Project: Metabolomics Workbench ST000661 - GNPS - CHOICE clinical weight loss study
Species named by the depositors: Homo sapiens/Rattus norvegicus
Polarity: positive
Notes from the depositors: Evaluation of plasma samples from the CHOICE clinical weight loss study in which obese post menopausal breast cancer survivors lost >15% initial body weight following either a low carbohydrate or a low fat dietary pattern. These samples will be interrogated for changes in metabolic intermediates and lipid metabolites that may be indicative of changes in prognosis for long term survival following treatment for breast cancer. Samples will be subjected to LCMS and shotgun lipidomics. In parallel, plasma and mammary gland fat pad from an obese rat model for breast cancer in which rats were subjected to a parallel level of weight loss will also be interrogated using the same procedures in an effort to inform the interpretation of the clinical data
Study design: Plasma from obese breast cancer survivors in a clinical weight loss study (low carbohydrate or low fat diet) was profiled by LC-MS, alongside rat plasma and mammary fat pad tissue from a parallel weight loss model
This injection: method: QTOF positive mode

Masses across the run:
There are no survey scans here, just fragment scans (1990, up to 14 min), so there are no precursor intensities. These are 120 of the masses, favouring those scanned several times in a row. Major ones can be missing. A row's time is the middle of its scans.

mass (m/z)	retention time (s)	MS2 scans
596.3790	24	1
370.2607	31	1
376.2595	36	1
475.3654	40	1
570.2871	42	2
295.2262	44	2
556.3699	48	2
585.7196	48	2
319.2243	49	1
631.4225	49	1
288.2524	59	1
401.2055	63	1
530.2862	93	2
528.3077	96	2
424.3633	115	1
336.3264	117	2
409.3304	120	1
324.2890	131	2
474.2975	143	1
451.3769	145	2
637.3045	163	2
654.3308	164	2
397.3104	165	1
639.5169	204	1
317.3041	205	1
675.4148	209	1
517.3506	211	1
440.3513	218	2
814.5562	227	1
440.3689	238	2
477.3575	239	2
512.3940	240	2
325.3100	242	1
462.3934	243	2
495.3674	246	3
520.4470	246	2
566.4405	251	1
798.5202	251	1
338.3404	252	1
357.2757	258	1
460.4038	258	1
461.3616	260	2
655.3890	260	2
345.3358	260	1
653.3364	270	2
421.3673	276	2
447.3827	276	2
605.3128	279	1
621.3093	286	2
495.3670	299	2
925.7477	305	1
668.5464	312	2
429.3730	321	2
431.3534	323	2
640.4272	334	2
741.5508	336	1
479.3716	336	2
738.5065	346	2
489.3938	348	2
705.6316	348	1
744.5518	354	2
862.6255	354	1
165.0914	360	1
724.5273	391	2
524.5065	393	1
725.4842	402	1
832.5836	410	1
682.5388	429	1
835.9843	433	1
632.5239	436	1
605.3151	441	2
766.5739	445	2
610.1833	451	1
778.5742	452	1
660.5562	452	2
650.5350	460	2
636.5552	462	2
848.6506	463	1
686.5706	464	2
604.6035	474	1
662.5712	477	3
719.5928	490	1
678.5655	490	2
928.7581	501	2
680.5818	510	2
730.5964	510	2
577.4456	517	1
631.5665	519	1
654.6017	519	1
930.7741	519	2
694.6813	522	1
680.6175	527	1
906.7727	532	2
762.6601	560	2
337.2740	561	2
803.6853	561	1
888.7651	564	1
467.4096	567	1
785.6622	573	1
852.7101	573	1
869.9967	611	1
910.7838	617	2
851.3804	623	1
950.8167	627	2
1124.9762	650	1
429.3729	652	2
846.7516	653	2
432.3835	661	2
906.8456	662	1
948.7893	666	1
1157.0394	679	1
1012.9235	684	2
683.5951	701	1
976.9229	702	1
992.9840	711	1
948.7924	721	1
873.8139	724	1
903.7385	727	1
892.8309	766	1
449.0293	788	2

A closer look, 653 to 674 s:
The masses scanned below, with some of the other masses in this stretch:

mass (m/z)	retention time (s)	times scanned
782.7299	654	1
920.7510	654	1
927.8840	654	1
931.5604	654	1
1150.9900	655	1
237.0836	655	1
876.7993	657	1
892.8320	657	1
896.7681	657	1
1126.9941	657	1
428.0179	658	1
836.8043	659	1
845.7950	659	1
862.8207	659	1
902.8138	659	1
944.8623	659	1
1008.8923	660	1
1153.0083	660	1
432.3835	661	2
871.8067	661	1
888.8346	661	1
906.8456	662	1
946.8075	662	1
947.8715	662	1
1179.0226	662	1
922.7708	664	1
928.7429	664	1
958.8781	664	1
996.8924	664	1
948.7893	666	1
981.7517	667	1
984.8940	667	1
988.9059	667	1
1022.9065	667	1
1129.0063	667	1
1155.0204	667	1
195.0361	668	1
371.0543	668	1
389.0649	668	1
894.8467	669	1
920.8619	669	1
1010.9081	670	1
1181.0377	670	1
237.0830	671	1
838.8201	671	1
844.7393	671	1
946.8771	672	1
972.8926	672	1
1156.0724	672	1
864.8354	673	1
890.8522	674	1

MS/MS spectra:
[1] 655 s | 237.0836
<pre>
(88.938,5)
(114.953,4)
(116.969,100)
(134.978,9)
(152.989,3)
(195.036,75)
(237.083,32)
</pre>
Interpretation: Reads as inorganic or metal-containing ion. Confidence 0.93.

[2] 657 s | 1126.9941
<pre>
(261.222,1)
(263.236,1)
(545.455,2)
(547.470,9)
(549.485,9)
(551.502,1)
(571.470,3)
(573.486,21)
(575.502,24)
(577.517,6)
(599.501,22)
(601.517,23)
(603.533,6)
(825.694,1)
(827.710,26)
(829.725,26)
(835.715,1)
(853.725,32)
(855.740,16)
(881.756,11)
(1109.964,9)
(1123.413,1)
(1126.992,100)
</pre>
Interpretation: Tentative composition C71H132NO8+. Confidence 0.67.
Peak formulas, by exact mass: 1126.992 = C71H132NO8+ (precursor); 1109.964 = C71H129O8+; 881.756 = C57H101O6+; 855.740 = C55H99O6+; 853.725 = C55H97O6+; 829.725 = C53H97O6+; 827.710 = C53H95O6+

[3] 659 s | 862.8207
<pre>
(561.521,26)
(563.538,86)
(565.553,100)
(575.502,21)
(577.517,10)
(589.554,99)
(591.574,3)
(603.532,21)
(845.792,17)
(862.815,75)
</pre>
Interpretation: Level 4: C55H104O5 | [M+NH4]+.
Peak formulas, by exact mass: 862.815 = C55H108NO5+ (precursor); 845.792 = C55H105O5+; 589.554 = C39H73O3+; 577.517 = C37H69O4+; 565.553 = C37H73O3+; 563.538 = C37H71O3+

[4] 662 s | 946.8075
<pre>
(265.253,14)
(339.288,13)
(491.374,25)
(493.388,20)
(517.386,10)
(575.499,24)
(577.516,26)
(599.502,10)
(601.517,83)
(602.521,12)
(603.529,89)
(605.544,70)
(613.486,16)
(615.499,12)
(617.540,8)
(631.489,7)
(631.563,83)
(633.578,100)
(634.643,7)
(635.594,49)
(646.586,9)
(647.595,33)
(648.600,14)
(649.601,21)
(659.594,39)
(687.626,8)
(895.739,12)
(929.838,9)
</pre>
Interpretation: Tentative composition C56H109NNaO8+. This ion alone may not settle the call. Confidence 0.72.
Peak formulas, by exact mass: 659.594 = C41H80NaO4+; 635.594 = C39H80NaO4+; 633.578 = C39H78NaO4+; 631.563 = C39H76NaO4+; 631.489 = C37H68NaO6+; 615.499 = C37H68NaO5+; 601.517 = C37H70NaO4+; 599.502 = C37H68NaO4+; 577.516 = C35H70NaO4+; 575.499 = C35H68NaO4+; 265.253 = C18H33O+

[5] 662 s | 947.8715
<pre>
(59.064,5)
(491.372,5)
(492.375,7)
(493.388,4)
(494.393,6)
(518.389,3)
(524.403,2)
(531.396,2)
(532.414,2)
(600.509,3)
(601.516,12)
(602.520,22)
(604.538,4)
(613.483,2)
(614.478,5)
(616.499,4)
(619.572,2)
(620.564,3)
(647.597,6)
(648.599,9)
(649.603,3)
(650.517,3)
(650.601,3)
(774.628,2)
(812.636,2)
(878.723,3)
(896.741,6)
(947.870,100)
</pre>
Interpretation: Tentative composition C59H115N2O6+. This ion alone may not settle the call.

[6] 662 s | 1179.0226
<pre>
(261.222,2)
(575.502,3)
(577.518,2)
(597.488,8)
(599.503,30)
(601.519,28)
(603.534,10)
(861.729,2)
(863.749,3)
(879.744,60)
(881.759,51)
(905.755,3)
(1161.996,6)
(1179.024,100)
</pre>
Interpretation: Tentative composition C75H136NO8+. Confidence 0.66.
Ranked candidates for C75H132O8 [M+NH4]+: 11% CCC=CCC=CCC=CCCCCCCCC(=O)OC(COC(=O)CCCCCCCC=CCC=CCCCCC)COC(=O)CCCCCC(CCCCCCCCCCC)OC(=O)CCCCCCCC=CCCCCCCCC (in silico); 89% something else
Peak formulas, by exact mass: 1179.024 = C75H136NO8+ (precursor); 1161.996 = C75H133O8+; 881.759 = C57H101O6+; 879.744 = C57H99O6+; 863.749 = C57H99O5+

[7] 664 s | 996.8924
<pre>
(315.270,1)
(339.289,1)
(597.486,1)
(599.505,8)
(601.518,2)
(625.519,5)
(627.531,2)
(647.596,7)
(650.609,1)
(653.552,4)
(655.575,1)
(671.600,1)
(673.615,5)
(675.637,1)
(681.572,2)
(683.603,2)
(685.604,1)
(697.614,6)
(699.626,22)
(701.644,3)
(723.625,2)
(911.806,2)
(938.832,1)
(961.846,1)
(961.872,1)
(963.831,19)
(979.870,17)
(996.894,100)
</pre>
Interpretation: [M+NH4]+ of TG 61:5, C64H114O6 (rule-based lipid annotation). Only the total of carbons and double bonds is known.
Peak formulas, by exact mass: 996.894 = C64H118NO6+ (precursor); 979.870 = C64H115O6+; 911.806 = C59H107O6+; 701.644 = C46H85O4+; 699.626 = C46H83O4+; 697.614 = C46H81O4+; 681.572 = C44H75NO4+•; 673.615 = C44H81O4+; 653.552 = C43H73O4+; 647.596 = C42H79O4+; 625.519 = C41H69O4+; 601.518 = C39H69O4+; 599.505 = C39H67O4+; 597.486 = C39H65O4+; 315.270 = C22H35O+

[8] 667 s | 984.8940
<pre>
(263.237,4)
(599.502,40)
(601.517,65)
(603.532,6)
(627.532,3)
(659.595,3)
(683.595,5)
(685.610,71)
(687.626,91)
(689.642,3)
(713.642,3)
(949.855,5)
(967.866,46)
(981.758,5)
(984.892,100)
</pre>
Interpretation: Level 3: TG 60:4 | C63H114O6 | [M+NH4]+. Only the total of carbons and double bonds is known.
Peak formulas, by exact mass: 984.892 = C63H118NO6+ (precursor); 967.866 = C63H115O6+; 949.855 = C63H113O5+; 687.626 = C45H83O4+; 685.610 = C45H81O4+; 683.595 = C45H79O4+; 601.517 = C39H69O4+; 599.502 = C39H67O4+; 263.237 = C18H31O+

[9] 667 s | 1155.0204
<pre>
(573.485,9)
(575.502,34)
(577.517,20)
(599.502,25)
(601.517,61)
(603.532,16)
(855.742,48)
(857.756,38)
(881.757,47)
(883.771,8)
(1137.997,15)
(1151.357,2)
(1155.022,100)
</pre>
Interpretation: Ion formula C73H136NO8+; adduct and structure open.

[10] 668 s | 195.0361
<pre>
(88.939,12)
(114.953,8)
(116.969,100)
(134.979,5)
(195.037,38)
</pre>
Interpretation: Reads as inorganic or metal-containing ion. Confidence 0.80.

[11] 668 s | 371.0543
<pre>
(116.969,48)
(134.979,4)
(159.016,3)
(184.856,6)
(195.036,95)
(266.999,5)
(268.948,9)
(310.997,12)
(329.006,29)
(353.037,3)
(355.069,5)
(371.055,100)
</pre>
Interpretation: Reads as metal adduct ion. Confidence 0.78.

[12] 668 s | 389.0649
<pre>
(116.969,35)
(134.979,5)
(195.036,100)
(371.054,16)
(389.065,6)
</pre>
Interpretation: Possibly a dimer of the ion at 195.036. Losses from the precursor: H2O to 371.054.

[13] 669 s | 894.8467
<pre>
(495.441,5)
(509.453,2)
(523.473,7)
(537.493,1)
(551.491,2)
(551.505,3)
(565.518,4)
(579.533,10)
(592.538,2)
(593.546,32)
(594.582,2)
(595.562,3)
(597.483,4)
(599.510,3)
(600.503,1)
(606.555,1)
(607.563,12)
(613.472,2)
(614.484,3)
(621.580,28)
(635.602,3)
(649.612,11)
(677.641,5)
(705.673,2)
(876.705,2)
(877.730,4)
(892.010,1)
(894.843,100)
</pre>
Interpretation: Level 3: TG 53:0 | C56H108O6 | [M+NH4]+.
Peak formulas, by exact mass: 894.843 = C56H112NO6+ (precursor); 705.673 = C46H89O4+; 649.612 = C42H81O4+; 621.580 = C40H77O4+; 594.582 = C38H76NO3+; 579.533 = C37H71O4+; 565.518 = C36H69O4+; 551.505 = C35H67O4+; 523.473 = C33H63O4+; 495.441 = C31H59O4+

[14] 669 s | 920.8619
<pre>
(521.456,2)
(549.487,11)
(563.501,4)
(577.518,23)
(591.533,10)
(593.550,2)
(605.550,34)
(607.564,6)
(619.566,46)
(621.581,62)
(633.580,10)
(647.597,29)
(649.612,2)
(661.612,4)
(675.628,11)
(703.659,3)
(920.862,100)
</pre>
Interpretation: Level 3: TG 55:1 | C58H110O6 | [M+NH4]+.
Peak formulas, by exact mass: 920.862 = C58H114NO6+ (precursor); 703.659 = C46H87O4+; 675.628 = C44H83O4+; 661.612 = C43H81O4+; 647.597 = C42H79O4+; 633.580 = C41H77O4+; 621.581 = C40H77O4+; 619.566 = C40H75O4+; 607.564 = C39H75O4+; 605.550 = C39H73O4+; 591.533 = C38H71O4+; 577.518 = C37H69O4+; 549.487 = C35H65O4+

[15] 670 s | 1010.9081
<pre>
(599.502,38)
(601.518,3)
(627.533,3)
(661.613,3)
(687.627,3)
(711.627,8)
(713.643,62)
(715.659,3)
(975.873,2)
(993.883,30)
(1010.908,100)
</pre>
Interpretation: Level 3: TG 62:5 | C65H116O6 | [M+NH4]+. Sum composition; the individual chains are not resolved.
Peak formulas, by exact mass: 1010.908 = C65H120NO6+ (precursor); 993.883 = C65H117O6+; 715.659 = C47H87O4+; 713.643 = C47H85O4+; 711.627 = C47H83O4+; 687.627 = C45H83O4+; 661.613 = C43H81O4+; 627.533 = C41H71O4+; 601.518 = C39H69O4+; 599.502 = C39H67O4+

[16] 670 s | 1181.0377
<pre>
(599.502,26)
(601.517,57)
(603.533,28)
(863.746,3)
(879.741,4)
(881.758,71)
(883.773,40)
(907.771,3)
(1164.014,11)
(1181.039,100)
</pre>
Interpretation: Tentative composition C75H138NO8+. Confidence 0.65. Likely class: Glycerolipids.
Peak formulas, by exact mass: 1181.039 = C75H138NO8+ (precursor); 1164.014 = C75H135O8+; 883.773 = C57H103O6+; 881.758 = C57H101O6+; 879.741 = C57H99O6+

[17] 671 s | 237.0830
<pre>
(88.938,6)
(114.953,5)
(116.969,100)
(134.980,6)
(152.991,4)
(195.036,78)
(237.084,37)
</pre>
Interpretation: Reads as inorganic or metal-containing ion. Confidence 0.93.

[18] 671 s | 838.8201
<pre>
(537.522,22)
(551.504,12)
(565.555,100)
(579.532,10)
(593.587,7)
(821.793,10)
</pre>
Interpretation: Tentative composition C53H108NO5+.
Peak formulas, by exact mass: 821.793 = C53H105O5+; 593.587 = C39H77O3+; 565.555 = C37H73O3+

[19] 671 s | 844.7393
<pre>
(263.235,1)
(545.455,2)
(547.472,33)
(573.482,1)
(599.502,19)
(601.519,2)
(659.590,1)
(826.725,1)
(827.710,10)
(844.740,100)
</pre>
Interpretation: [M+NH4]+ of TG 50:4, C53H94O6 (rule-based lipid annotation).
Peak formulas, by exact mass: 844.740 = C53H98NO6+ (precursor); 827.710 = C53H95O6+; 601.519 = C39H69O4+; 599.502 = C39H67O4+; 547.472 = C35H63O4+; 545.455 = C35H61O4+

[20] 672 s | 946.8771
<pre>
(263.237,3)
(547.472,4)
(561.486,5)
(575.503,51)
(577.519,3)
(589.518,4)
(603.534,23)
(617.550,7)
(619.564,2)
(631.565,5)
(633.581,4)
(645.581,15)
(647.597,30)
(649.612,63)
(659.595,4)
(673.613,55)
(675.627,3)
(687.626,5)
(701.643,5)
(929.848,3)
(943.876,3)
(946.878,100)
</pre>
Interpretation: Lipid: TG 57:2 (C60H112O6, [M+NH4]+).
Peak formulas, by exact mass: 946.878 = C60H116NO6+ (precursor); 701.643 = C46H85O4+; 687.626 = C45H83O4+; 675.627 = C44H83O4+; 673.613 = C44H81O4+; 659.595 = C43H79O4+; 649.612 = C42H81O4+; 647.597 = C42H79O4+; 645.581 = C42H77O4+; 633.581 = C41H77O4+; 631.565 = C41H75O4+; 617.550 = C40H73O4+; 603.534 = C39H71O4+; 589.518 = C38H69O4+; 577.519 = C37H69O4+; 575.503 = C37H67O4+; 561.486 = C36H65O4+; 547.472 = C35H63O4+; 263.237 = C18H31O+

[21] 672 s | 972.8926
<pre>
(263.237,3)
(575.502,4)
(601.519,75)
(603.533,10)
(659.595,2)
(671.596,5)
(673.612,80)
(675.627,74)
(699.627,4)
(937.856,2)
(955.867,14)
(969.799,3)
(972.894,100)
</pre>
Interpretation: triacylglycerol; TG 59:3; C62H114O6; [M+NH4]+.
Peak formulas, by exact mass: 972.894 = C62H118NO6+ (precursor); 955.867 = C62H115O6+; 699.627 = C46H83O4+; 675.627 = C44H83O4+; 673.612 = C44H81O4+; 671.596 = C44H79O4+; 603.533 = C39H71O4+; 601.519 = C39H69O4+; 575.502 = C37H67O4+

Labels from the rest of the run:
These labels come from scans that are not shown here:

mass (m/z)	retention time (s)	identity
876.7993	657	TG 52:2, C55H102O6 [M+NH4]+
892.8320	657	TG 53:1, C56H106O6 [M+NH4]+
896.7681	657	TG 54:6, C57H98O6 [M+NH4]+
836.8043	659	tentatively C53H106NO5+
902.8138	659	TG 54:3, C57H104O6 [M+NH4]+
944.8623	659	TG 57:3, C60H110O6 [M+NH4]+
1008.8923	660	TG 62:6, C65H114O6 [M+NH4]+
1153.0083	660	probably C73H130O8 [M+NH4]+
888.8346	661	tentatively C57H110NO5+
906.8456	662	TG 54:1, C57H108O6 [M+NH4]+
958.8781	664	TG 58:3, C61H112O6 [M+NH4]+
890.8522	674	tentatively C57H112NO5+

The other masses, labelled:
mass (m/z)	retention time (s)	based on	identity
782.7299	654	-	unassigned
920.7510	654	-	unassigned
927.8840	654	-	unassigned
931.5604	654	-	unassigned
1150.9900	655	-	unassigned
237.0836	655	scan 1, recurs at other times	probably an inorganic or metal-containing ion (perhaps background, or a peak's tail)
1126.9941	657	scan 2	tentatively C71H132NO8+
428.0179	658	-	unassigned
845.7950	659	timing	probably [M+H]+ of the molecule that gives 862.8207 (C55H104O5)
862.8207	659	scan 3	probably C55H104O5 [M+NH4]+
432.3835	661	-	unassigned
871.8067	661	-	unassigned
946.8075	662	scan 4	tentatively C56H109NNaO8+
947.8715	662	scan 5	tentatively C59H115N2O6+
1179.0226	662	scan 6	tentatively C75H136NO8+
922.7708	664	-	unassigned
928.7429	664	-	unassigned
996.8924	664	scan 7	TG 61:5, C64H114O6 [M+NH4]+
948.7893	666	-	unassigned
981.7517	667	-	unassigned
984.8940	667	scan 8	TG 60:4, C63H114O6 [M+NH4]+
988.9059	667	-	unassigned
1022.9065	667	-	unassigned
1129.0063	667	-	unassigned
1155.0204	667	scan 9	probably C73H136NO8+
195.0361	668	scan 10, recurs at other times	probably an inorganic or metal-containing ion (perhaps background, or a peak's tail)
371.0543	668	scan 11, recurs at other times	probably a metal adduct ion (perhaps background, or a peak's tail)
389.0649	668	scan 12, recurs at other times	unassigned (perhaps background, or a peak's tail)
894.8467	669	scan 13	TG 53:0, C56H108O6 [M+NH4]+
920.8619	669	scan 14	TG 55:1, C58H110O6 [M+NH4]+
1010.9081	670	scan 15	TG 62:5, C65H116O6 [M+NH4]+
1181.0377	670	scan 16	tentatively C75H138NO8+
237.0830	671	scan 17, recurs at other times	probably an inorganic or metal-containing ion (perhaps background, or a peak's tail)
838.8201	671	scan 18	tentatively C53H108NO5+
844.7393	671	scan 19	TG 50:4, C53H94O6 [M+NH4]+
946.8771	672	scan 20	TG 57:2, C60H112O6 [M+NH4]+
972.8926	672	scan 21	TG 59:3, C62H114O6 [M+NH4]+
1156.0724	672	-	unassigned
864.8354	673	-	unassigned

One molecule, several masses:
- At 659 s, 2 masses probably come from one molecule, C55H104O5: 862.8207 [M+NH4]+ and 845.7950 [M+H]+.